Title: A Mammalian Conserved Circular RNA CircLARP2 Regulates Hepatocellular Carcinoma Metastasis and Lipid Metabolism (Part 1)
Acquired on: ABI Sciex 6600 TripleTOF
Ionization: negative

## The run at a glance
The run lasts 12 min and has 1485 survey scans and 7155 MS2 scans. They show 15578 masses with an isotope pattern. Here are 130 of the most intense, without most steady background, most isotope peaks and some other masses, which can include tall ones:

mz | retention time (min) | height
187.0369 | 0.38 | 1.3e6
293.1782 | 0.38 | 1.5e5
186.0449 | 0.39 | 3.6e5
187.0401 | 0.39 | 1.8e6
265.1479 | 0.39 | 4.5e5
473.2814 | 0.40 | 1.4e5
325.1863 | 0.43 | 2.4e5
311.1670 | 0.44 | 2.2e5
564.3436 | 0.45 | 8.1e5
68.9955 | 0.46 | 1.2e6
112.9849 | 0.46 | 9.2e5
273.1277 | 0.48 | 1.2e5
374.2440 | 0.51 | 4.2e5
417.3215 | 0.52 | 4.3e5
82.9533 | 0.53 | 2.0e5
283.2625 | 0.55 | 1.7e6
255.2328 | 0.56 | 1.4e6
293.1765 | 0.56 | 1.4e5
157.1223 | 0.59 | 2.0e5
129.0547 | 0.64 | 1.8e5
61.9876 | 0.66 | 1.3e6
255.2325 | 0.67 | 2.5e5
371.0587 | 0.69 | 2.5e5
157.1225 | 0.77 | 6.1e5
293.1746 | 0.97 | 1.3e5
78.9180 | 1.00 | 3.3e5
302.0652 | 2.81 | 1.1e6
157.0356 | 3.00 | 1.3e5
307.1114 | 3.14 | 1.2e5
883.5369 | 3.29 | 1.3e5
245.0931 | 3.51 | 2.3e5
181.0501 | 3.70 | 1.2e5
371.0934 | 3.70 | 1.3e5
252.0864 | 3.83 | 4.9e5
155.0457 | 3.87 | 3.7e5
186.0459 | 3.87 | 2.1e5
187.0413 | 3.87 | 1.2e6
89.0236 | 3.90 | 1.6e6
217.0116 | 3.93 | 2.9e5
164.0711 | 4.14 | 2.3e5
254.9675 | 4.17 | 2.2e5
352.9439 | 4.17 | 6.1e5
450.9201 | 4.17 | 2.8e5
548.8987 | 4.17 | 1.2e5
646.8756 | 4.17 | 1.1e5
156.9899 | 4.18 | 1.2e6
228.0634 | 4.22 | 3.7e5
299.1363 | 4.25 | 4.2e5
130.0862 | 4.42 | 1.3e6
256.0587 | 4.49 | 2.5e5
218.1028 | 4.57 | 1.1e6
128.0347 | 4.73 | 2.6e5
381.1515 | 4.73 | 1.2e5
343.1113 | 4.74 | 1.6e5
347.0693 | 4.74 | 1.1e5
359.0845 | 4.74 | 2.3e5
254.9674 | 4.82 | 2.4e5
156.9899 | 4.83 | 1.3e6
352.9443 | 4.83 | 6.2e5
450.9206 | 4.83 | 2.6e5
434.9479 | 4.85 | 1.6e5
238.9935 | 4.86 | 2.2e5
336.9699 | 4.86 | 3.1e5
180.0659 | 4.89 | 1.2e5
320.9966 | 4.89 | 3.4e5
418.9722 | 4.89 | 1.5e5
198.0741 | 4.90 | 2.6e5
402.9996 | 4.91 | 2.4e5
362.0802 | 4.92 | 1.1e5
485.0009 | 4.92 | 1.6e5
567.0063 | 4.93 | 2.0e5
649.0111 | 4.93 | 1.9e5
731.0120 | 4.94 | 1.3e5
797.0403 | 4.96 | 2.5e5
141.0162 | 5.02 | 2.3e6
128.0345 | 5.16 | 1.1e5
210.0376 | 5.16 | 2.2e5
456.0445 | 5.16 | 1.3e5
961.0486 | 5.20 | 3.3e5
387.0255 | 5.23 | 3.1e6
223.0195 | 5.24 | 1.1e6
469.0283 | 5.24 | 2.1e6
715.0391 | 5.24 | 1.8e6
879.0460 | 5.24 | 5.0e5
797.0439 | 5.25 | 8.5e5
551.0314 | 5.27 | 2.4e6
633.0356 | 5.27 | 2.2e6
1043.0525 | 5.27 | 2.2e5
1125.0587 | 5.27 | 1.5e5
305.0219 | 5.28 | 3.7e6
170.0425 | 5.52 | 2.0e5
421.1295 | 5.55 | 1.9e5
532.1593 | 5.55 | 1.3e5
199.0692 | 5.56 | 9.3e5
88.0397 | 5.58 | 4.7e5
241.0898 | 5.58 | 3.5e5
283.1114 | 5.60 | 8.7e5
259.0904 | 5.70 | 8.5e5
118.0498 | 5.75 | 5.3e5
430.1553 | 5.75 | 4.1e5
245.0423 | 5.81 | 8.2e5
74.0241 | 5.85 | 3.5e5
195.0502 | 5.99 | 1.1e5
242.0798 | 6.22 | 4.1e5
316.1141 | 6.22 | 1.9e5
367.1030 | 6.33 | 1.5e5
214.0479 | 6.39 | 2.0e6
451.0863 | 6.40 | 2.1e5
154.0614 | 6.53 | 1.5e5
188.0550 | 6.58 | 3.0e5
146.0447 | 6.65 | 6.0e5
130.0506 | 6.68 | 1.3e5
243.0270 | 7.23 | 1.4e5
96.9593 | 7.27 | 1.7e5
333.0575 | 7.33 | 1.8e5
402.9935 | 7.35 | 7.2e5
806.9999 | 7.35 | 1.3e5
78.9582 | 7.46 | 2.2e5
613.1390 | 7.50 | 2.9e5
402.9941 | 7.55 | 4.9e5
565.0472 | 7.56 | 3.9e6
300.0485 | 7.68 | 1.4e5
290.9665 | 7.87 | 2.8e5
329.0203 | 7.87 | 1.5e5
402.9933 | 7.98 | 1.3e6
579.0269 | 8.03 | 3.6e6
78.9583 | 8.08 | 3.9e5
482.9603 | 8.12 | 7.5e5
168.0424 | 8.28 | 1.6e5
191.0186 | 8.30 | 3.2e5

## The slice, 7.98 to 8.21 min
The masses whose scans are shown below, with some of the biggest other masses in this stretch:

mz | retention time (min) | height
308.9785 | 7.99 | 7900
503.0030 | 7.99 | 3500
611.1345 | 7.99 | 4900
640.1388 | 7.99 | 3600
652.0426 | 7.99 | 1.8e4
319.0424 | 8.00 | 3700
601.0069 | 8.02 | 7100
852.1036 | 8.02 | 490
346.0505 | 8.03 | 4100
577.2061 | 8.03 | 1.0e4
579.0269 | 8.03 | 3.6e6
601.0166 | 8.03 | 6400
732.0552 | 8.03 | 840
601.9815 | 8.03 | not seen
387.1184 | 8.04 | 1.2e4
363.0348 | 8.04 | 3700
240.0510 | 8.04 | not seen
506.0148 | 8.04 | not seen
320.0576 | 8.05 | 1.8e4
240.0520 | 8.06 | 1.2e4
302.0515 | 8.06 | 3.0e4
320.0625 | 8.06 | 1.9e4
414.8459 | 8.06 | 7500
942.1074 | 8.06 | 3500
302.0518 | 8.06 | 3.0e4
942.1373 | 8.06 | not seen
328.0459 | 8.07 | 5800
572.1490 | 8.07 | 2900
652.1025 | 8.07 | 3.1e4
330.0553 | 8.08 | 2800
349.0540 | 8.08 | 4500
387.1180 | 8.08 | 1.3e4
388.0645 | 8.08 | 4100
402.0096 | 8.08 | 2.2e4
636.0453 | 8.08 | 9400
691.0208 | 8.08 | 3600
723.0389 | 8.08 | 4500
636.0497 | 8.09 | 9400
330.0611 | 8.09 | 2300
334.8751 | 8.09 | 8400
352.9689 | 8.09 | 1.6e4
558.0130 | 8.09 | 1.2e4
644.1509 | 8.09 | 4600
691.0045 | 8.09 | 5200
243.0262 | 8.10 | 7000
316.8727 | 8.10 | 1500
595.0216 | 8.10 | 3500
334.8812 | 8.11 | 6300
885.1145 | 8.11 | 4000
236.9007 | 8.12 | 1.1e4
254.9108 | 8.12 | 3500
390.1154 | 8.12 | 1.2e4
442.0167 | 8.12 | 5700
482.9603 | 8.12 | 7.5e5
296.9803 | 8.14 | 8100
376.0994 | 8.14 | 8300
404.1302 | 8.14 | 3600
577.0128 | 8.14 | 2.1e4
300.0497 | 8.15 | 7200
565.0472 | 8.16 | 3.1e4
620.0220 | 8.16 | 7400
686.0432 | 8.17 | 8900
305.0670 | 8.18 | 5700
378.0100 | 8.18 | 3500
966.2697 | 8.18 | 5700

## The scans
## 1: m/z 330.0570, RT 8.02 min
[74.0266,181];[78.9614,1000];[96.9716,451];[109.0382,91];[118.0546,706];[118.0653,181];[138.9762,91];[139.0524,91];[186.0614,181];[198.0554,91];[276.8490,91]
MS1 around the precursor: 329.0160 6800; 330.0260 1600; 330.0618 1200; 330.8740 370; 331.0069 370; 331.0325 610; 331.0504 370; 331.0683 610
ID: Reads as inorganic or metal-containing ion. A better scan would help confirm this.

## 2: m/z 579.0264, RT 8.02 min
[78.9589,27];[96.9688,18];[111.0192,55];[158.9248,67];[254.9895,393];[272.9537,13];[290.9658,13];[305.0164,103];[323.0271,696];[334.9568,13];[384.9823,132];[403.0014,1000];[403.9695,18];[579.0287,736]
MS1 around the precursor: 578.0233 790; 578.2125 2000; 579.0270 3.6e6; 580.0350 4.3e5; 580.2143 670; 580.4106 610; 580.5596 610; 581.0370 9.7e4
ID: The ion is C15H21N2O18P2-. Class: Pyrimidine nucleotides.
Annotated peaks:
- m/z 579.0287 C15H21N2O18P2- (precursor)
- m/z 111.0192 C4H3N2O2-

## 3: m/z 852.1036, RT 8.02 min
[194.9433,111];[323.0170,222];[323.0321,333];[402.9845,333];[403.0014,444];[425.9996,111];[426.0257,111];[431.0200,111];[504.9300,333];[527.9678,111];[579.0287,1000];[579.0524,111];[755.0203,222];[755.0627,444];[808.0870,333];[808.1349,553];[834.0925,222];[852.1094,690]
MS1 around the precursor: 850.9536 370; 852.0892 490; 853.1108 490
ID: Ion C24H37N7O19P3S-, likely [M-H]- of C24H38N7O19P3S; structure open.
Annotated peaks:
- m/z 852.1094 C24H37N7O19P3S- (precursor)
- m/z 834.0925 C24H35N7O18P3S-
- m/z 808.1349 C23H37N7O19P3-
Ranked candidates for C24H38N7O19P3S [M-H]-:
- Malonyl-CoA, CC(C)(COP(=O)(O)OP(=O)(O)OCC1OC(n2cnc3c(N)ncnc32)C(O)C1OP(=O)(O)O)C(O)C(=O)NCCC(=O)NCCSC(=O)CC(=O)O: 25%
- none of these: 75%

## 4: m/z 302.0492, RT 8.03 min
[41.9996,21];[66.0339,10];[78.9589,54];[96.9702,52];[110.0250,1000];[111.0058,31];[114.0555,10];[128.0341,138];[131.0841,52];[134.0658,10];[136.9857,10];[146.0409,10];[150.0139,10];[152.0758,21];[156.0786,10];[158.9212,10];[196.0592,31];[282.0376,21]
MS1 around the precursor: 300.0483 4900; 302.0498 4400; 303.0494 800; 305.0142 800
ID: Ion C11H12NO9-, likely [M-H-H2O]- of C11H15NO10; structure open. This ion alone may not settle the call.
Annotated peaks:
- m/z 128.0341 C5H6NO3-
- m/z 110.0250 C5H4NO2-

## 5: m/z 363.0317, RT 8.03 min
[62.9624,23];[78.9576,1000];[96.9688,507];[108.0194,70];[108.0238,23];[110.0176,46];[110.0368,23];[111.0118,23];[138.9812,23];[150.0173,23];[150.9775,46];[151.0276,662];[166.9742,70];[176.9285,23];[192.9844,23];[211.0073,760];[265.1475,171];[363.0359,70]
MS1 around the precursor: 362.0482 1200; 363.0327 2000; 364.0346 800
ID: C10H13N4O9P, seen as [M-H]-. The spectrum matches Xanthosine 5'-monophosphate, O=c1[nH]c(=O)c2ncn(C3OC(COP(=O)(O)O)C(O)C3O)c2[nH]1 (MSI level 2). Belongs to Nucleosides, nucleotides, and analogues / Purine nucleotides.
Annotated peaks:
- m/z 363.0359 C10H12N4O9P- (precursor)
- m/z 151.0276 C3H8N2O3P-
- m/z 108.0194 C4H2N3O-
- m/z 96.9688 H2O4P- dihydrogen phosphate

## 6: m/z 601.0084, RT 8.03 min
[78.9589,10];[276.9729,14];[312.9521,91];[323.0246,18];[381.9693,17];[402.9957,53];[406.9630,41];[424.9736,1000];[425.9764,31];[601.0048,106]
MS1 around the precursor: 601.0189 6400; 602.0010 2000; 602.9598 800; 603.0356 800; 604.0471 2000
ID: Tentatively Uridine 5'-diphosphoglucuronic acid, O=C(O)C1OC(OP(=O)(O)OP(=O)(O)OCC2OC(n3ccc(=O)[nH]c3=O)C(O)C2O)C(O)C(O)C1O or a related isomer (C15H22N2O18P2, [M+Na-2H]-). This ion alone may not settle the call.

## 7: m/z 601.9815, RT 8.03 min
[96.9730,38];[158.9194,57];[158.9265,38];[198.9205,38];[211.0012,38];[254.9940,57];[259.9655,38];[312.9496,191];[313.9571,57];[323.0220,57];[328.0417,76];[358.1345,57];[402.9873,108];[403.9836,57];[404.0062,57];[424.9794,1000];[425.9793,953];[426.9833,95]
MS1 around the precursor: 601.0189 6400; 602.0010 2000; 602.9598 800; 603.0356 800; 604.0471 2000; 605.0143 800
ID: Reads as inorganic or metal-containing ion.

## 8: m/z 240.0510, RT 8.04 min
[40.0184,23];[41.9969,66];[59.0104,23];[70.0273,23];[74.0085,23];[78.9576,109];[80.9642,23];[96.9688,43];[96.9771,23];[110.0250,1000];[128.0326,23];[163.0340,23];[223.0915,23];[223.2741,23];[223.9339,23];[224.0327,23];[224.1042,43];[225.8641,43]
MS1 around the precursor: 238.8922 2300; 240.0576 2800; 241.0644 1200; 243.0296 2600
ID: Tentative composition C10H10NO6-. A better scan would help confirm this.
Annotated peaks:
- m/z 110.0250 C5H4NO2-

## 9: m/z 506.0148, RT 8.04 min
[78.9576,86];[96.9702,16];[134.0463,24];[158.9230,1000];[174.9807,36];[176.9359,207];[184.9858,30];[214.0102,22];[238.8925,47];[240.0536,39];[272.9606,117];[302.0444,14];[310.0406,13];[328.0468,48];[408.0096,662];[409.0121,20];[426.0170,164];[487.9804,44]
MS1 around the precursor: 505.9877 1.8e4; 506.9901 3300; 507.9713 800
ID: Reads as inorganic or metal-containing ion.

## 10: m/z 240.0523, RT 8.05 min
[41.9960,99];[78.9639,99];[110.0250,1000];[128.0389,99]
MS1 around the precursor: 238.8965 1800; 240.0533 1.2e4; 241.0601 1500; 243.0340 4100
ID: Tentative composition C10H10NO6-. A better scan would help confirm this.
Annotated peaks:
- m/z 110.0250 C5H4NO2-

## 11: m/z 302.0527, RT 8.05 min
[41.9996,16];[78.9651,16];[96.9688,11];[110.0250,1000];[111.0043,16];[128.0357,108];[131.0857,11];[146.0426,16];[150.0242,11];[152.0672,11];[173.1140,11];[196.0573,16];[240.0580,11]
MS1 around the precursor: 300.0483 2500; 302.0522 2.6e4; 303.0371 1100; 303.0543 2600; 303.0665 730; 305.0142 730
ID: Ion C11H12NO9-, likely [M-H]- of C11H13NO9; structure open. Class: Carboxylic acids and derivatives.
Annotated peaks:
- m/z 128.0357 C5H6NO3-
- m/z 110.0250 C5H4NO2-
Ranked candidates for C11H13NO9 [M-H]-:
- O=C(O)CCC(C(=O)O)N1C(=O)CC(O)(CC(=O)O)C1=O: 12%
- O=C(O)C=C(CC(=O)NC(CCC(=O)O)C(=O)O)C(=O)O (in silico): 11%
- none of these: 77%

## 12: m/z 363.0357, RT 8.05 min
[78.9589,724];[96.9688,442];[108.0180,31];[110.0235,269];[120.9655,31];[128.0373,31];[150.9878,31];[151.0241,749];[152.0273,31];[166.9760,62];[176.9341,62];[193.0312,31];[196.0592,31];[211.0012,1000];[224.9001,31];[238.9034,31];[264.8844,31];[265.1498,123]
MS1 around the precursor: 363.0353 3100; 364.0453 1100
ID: Putatively Xanthosine 5'-monophosphate (C10H13N4O9P, [M-H]-): O=c1[nH]c(=O)c2ncn(C3OC(COP(=O)(O)O)C(O)C3O)c2[nH]1 Regioisomers cannot be ruled out by MS2. Belongs to Nucleosides, nucleotides, and analogues / Purine nucleotides.
Annotated peaks:
- m/z 151.0241 C4H7O6-
- m/z 96.9688 H2O4P- dihydrogen phosphate
- m/z 78.9589 O3P- metaphosphate

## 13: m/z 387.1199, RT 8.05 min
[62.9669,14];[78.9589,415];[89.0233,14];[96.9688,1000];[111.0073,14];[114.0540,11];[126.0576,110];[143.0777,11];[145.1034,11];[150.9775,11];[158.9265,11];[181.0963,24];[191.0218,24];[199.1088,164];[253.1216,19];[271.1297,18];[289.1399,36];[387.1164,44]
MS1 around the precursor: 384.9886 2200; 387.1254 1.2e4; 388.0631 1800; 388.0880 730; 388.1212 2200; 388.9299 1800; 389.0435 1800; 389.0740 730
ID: Ion C12H24N2O10P-, likely [M-H]- of C12H25N2O10P; structure open.
Annotated peaks:
- m/z 387.1164 C12H24N2O10P- (precursor)
- m/z 96.9688 H2O4P-
- m/z 78.9589 O3P-

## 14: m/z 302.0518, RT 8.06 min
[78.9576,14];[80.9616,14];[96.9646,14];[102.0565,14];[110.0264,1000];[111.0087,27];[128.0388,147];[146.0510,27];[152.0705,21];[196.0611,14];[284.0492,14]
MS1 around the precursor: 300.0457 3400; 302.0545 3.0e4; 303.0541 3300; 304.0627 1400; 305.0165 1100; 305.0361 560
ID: The ion is C11H12NO9-. This ion alone may not settle the call. Much of the strong signal is not assigned to this ion.

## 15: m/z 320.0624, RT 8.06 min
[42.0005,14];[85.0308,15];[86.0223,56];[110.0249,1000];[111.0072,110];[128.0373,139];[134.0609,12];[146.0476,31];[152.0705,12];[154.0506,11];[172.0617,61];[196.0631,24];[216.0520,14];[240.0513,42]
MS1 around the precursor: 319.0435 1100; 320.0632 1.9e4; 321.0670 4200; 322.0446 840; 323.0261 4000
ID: Ion C11H14NO10-, likely [M-H]- of C11H15NO10; structure open. Class: Carboxylic acids and derivatives.
Annotated peaks:
- m/z 240.0513 C10H10NO6-
- m/z 172.0617 C7H10NO4-
- m/z 110.0249 C5H4NO2-
Ranked candidates for C11H15NO10 [M-H]-:
- O=C(O)CCC(NC(=O)CC(O)(CC(=O)O)C(=O)O)C(=O)O: 47%
- O=C(O)CCC(NC(=O)C(O)(CC(=O)O)CC(=O)O)C(=O)O: 30%
- none of these: 23%

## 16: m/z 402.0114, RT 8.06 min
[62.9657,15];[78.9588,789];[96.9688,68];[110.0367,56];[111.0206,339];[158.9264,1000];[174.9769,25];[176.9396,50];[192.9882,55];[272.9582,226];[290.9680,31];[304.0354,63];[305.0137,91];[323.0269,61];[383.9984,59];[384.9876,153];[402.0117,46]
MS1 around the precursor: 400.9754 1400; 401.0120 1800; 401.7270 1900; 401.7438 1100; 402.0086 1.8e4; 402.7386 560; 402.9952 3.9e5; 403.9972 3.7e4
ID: Ion C9H14N3O11P2-, likely [M-H]- of C9H15N3O11P2; structure open. Class: Pyrimidine nucleotides.
Annotated peaks:
- m/z 402.0117 C9H14N3O11P2- (precursor)
- m/z 383.9984 C9H12N3O10P2-
- m/z 304.0354 C9H11N3O7P-
- m/z 272.9582 C5H7O9P2-
- m/z 96.9688 H2O4P-
- m/z 78.9588 O3P-
Ranked candidates for C9H15N3O11P2 [M-H]-:
- NP(=O)(O)OP(=O)(O)OCC1OC(n2ccc(=O)[nH]c2=O)C(O)C1O: 21%
- Cytidine 5'-diphosphate, N=c1ccn(C2OC(COP(=O)(O)OP(=O)(O)O)C(O)C2O)c(O)n1: 12%
- none of these: 67%

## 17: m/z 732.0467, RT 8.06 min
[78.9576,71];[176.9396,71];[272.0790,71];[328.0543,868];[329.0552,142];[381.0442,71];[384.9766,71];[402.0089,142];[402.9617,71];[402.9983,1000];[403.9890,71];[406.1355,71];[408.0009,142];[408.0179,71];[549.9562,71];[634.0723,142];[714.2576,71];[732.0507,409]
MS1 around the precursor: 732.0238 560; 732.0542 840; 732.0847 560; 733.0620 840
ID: Tentative composition C19H25N7O18P3-.
Annotated peaks:
- m/z 732.0507 C19H25N7O18P3- (precursor)
- m/z 634.0723 C19H22N7O14P2-
Ranked candidates for C19H26N7O18P3 [M-H]-:
- Nc1ncnc2c1ncn2C1OC(COP(=O)(O)OP(=O)(O)OP(=O)(O)OCC2OC(n3ccc(=O)[nH]c3=O)C(O)C2O)C(O)C1O: 17%
- Nc1ncnc2c1ncn2C1OC(COP(=O)(OCC2OC(n3ccc(=O)[nH]c3=O)C(O)C2O)OP(=O)(O)OP(=O)(O)O)C(O)C1O: 9%
- Nc1ncnc2c1ncn2C1OC(CO)C(OP(=O)(O)OP(=O)(O)OP(=O)(O)OCC2OC(n3ccc(=O)[nH]c3=O)C(O)C2O)C1O: 7%
- Nc1nc2c(ncn2C2CC(O)C(COP(=O)(O)OP(=O)(O)OP(=O)(O)OCC3OC(n4ccc(=O)[nH]c4=O)C(O)C3O)O2)c(=O)[nH]1: 6%
- Nc1nc2c(ncn2C2OC(COP(=O)(O)OP(=O)(O)OP(=O)(O)OCC3OC(n4ccc(=O)[nH]c4=O)C(O)C3O)CC2O)c(=O)[nH]1: 5%
- none of these: 56%

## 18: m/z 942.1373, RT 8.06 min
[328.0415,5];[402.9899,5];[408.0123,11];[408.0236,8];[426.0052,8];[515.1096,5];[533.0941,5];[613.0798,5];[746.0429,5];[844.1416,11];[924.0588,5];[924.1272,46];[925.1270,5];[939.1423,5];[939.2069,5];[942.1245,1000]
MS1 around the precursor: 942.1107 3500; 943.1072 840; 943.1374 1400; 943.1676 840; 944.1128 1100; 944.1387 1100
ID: Tentatively CC(C)(COP(=O)(O)OP(=O)(O)OCC1OC(n2cnc3c(N)ncnc32)C(O)C1OP(=O)(O)O)C(O)C(=O)NCCC(=O)NCCSC(=O)C1OC(O)C(O)C(O)C1O or a related isomer (C27H44N7O22P3S, [M-H]-).
Annotated peaks:
- m/z 924.1272 C27H41N7O21P3S-
Ranked candidates for C27H44N7O22P3S [M-H]-:
- CC(C)(COP(=O)(O)OP(=O)(O)OCC1OC(n2cnc3c(N)ncnc32)C(O)C1OP(=O)(O)O)C(O)C(=O)NCCC(=O)NCCSC(=O)C1OC(O)C(O)C(O)C1O: 12%
- CC(C)(COP(=O)(O)OP(=O)(O)OCC1OC(n2cnc3c(N)ncnc32)C(O)C1OP(=O)(O)O)C(O)C(=O)NCCC(=O)NCCSC(=O)C(CCC(=O)O)C(O)(O)O: 9%
- none of these: 79%

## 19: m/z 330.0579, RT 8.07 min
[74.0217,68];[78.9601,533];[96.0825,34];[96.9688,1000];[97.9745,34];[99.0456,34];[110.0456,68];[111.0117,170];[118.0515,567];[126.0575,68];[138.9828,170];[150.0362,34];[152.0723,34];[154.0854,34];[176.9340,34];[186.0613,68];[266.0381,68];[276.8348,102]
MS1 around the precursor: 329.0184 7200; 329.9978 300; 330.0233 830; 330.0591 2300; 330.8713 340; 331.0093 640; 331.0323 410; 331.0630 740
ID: Reads as inorganic or metal-containing ion.

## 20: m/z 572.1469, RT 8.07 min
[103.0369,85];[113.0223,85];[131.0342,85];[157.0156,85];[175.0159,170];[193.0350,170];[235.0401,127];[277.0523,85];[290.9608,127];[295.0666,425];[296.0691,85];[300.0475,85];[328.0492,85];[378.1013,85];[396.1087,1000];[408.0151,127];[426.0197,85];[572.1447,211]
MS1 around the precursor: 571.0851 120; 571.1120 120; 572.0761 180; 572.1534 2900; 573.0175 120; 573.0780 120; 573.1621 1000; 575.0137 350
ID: Tentative composition C20H30NO18-.
Annotated peaks:
- m/z 572.1447 C20H30NO18- (precursor)
- m/z 408.0151 C13H12O15-•
- m/z 295.0666 C10H15O10-
- m/z 193.0350 C6H9O7-
- m/z 131.0342 C5H7O4-
Ranked candidates for C20H31NO18 [M-H]-:
- beta-GlcpA-(1->4)-GlcpNAc-(1->4)-GlcpA, CC(=O)NC1C(OC2C(C(=O)O)OC(O)C(O)C2O)OC(CO)C(OC2OC(C(=O)O)C(O)C(O)C2O)C1O: 19%
- CC(=O)NC1C(OC2C(C(=O)O)OC(O)C(O)C2O)OC(CO)C(O)C1OC1OC(C(=O)O)C(O)C(O)C1O: 8%
- CC(=O)NC1C(OC2C(O)C(O)OC(C(=O)O)C2O)OC(CO)C(OC2OC(C(=O)O)C(O)C(O)C2O)C1O: 7%
- none of these: 66%

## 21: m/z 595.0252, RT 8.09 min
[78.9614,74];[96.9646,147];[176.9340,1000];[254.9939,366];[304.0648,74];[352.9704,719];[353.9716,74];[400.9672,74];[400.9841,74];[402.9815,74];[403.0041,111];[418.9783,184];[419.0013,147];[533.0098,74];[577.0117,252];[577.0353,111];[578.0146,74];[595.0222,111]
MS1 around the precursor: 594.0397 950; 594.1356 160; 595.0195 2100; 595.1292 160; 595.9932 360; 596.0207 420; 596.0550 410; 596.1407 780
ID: Reads as inorganic or metal-containing ion.

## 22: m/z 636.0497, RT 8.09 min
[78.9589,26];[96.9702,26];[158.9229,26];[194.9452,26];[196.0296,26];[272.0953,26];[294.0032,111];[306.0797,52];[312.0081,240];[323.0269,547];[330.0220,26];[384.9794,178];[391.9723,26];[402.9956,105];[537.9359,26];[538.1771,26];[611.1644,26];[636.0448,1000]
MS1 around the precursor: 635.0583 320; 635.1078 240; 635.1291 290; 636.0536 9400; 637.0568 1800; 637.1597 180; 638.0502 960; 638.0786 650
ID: Ion C17H24N3O19P2-, likely [M-H]- of C17H25N3O19P2; structure open. Class: Pyrimidine nucleotides.
Annotated peaks:
- m/z 636.0448 C17H24N3O19P2- (precursor)
- m/z 537.9359 C10H10N3O19P2-
- m/z 196.0296 C5H12NO3P2-
- m/z 194.9452 C2N2O7P-
- m/z 96.9702 H2O4P-
- m/z 78.9589 O3P-
Ranked candidates for C17H25N3O19P2 [M-H]-:
- O=C(O)C(=O)NC1C(OP(=O)(O)OP(=O)(O)OCC2OC(n3ccc(=O)[nH]c3=O)C(O)C2O)OC(CO)C(O)C1O (in silico): 10%
- O=C(CO)NC1C(OP(=O)(O)OP(=O)(O)OCC2OC(n3ccc(=O)[nH]c3=O)C(O)C2O)OC(C(=O)O)C(O)C1O (in silico): 5%
- O=C(O)CNC(=O)C1OC(OP(=O)(O)OP(=O)(O)OCC2OC(n3ccc(=O)[nH]c3=O)C(O)C2O)C(O)C(O)C1O (in silico): 3%
- none of these: 82%

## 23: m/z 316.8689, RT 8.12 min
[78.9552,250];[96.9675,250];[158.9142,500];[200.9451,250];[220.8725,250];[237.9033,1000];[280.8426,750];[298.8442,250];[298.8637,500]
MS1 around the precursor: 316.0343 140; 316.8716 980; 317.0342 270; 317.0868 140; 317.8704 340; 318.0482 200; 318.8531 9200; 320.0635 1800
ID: Reads as inorganic or metal-containing ion.

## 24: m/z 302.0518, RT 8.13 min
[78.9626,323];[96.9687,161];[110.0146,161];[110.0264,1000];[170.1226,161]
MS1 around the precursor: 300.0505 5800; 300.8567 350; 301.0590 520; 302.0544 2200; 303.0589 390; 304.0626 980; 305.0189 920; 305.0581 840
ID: Tentative composition C11H12NO9-. This ion alone may not settle the call. Much of the strong signal is not assigned to this ion.

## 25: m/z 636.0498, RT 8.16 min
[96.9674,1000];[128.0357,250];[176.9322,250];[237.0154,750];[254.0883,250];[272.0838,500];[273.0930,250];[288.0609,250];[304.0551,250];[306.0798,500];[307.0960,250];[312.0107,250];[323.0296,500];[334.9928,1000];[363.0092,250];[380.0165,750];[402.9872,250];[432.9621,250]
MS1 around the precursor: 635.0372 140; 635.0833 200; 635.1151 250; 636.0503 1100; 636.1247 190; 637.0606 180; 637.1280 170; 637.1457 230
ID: Tentative composition C17H24N3O19P2-. Class: Pyrimidine nucleotides. A better scan would help confirm this.
Annotated peaks:
- m/z 254.0883 C8H16NO8-
- m/z 128.0357 C5H6NO3-

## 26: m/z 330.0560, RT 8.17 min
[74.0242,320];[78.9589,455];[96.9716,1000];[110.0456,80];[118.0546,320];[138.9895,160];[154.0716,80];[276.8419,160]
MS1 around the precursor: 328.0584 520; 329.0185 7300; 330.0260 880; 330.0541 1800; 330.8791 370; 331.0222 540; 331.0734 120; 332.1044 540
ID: Reads as inorganic or metal-containing ion.

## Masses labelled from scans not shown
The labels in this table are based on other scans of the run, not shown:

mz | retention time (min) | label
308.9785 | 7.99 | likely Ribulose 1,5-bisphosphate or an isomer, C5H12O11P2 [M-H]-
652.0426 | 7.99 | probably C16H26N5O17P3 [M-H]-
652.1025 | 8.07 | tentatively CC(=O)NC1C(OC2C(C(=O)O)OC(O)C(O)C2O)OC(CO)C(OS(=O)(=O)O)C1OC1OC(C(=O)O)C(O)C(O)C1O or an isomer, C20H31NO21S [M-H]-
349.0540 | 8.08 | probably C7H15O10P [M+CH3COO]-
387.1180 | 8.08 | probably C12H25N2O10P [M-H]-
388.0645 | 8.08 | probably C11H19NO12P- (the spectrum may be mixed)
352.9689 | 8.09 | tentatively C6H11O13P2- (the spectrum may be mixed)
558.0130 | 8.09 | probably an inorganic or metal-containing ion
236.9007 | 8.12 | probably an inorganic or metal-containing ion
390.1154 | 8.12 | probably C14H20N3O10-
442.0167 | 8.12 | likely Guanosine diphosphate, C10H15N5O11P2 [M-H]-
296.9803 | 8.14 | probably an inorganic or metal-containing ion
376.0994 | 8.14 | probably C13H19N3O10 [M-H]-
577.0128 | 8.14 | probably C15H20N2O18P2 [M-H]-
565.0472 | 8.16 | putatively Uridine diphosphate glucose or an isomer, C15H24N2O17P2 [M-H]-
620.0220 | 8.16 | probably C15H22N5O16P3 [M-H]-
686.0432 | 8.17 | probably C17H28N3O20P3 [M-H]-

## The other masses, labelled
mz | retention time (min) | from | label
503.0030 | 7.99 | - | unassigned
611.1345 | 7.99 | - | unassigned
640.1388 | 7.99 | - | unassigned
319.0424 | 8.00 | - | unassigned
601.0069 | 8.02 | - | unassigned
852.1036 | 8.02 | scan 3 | probably C24H38N7O19P3S [M-H]-
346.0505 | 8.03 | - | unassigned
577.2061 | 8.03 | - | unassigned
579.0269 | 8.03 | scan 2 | C15H21N2O18P2-
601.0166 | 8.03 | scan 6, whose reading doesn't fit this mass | unassigned
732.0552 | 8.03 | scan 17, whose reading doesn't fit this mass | unassigned
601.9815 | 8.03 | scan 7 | probably an inorganic or metal-containing ion (not in the survey scan, so doubtful)
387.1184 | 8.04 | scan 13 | probably C12H25N2O10P [M-H]-
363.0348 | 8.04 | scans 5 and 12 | putatively Xanthosine 5'-monophosphate, C10H13N4O9P [M-H]-
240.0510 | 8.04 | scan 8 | tentatively C10H10NO6- (not in the survey scan, so doubtful)
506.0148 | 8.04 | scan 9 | probably an inorganic or metal-containing ion (not in the survey scan, so doubtful)
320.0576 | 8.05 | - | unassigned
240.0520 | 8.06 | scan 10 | tentatively C10H10NO6-
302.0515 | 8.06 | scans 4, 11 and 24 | probably C11H15NO10 [M-H-H2O]-
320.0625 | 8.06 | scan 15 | probably C11H15NO10 [M-H]-
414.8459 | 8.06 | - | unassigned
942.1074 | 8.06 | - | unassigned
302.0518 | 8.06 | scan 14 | probably C11H12NO9- (the spectrum may be mixed)
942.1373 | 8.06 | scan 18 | tentatively CC(C)(COP(=O)(O)OP(=O)(O)OCC1OC(n2cnc3c(N)ncnc32)C(O)C1OP(=O)(O)O)C(O)C(=O)NCCC(=O)NCCSC(=O)C1OC(O)C(O)C(O)C1O or an isomer, C27H44N7O22P3S [M-H]- (not in the survey scan, so doubtful)
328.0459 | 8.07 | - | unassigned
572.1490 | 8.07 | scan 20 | tentatively C20H30NO18-
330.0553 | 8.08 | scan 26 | probably an inorganic or metal-containing ion
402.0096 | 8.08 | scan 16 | probably C9H15N3O11P2 [M-H]-
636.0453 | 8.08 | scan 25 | tentatively C17H24N3O19P2-
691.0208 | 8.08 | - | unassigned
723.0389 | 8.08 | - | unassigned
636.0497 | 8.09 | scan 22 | probably C17H25N3O19P2 [M-H]-
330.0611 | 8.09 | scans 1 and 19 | probably an inorganic or metal-containing ion
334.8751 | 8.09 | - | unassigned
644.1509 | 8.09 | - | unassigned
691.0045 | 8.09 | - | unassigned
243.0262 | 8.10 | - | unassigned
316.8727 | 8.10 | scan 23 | probably an inorganic or metal-containing ion
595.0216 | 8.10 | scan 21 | probably an inorganic or metal-containing ion
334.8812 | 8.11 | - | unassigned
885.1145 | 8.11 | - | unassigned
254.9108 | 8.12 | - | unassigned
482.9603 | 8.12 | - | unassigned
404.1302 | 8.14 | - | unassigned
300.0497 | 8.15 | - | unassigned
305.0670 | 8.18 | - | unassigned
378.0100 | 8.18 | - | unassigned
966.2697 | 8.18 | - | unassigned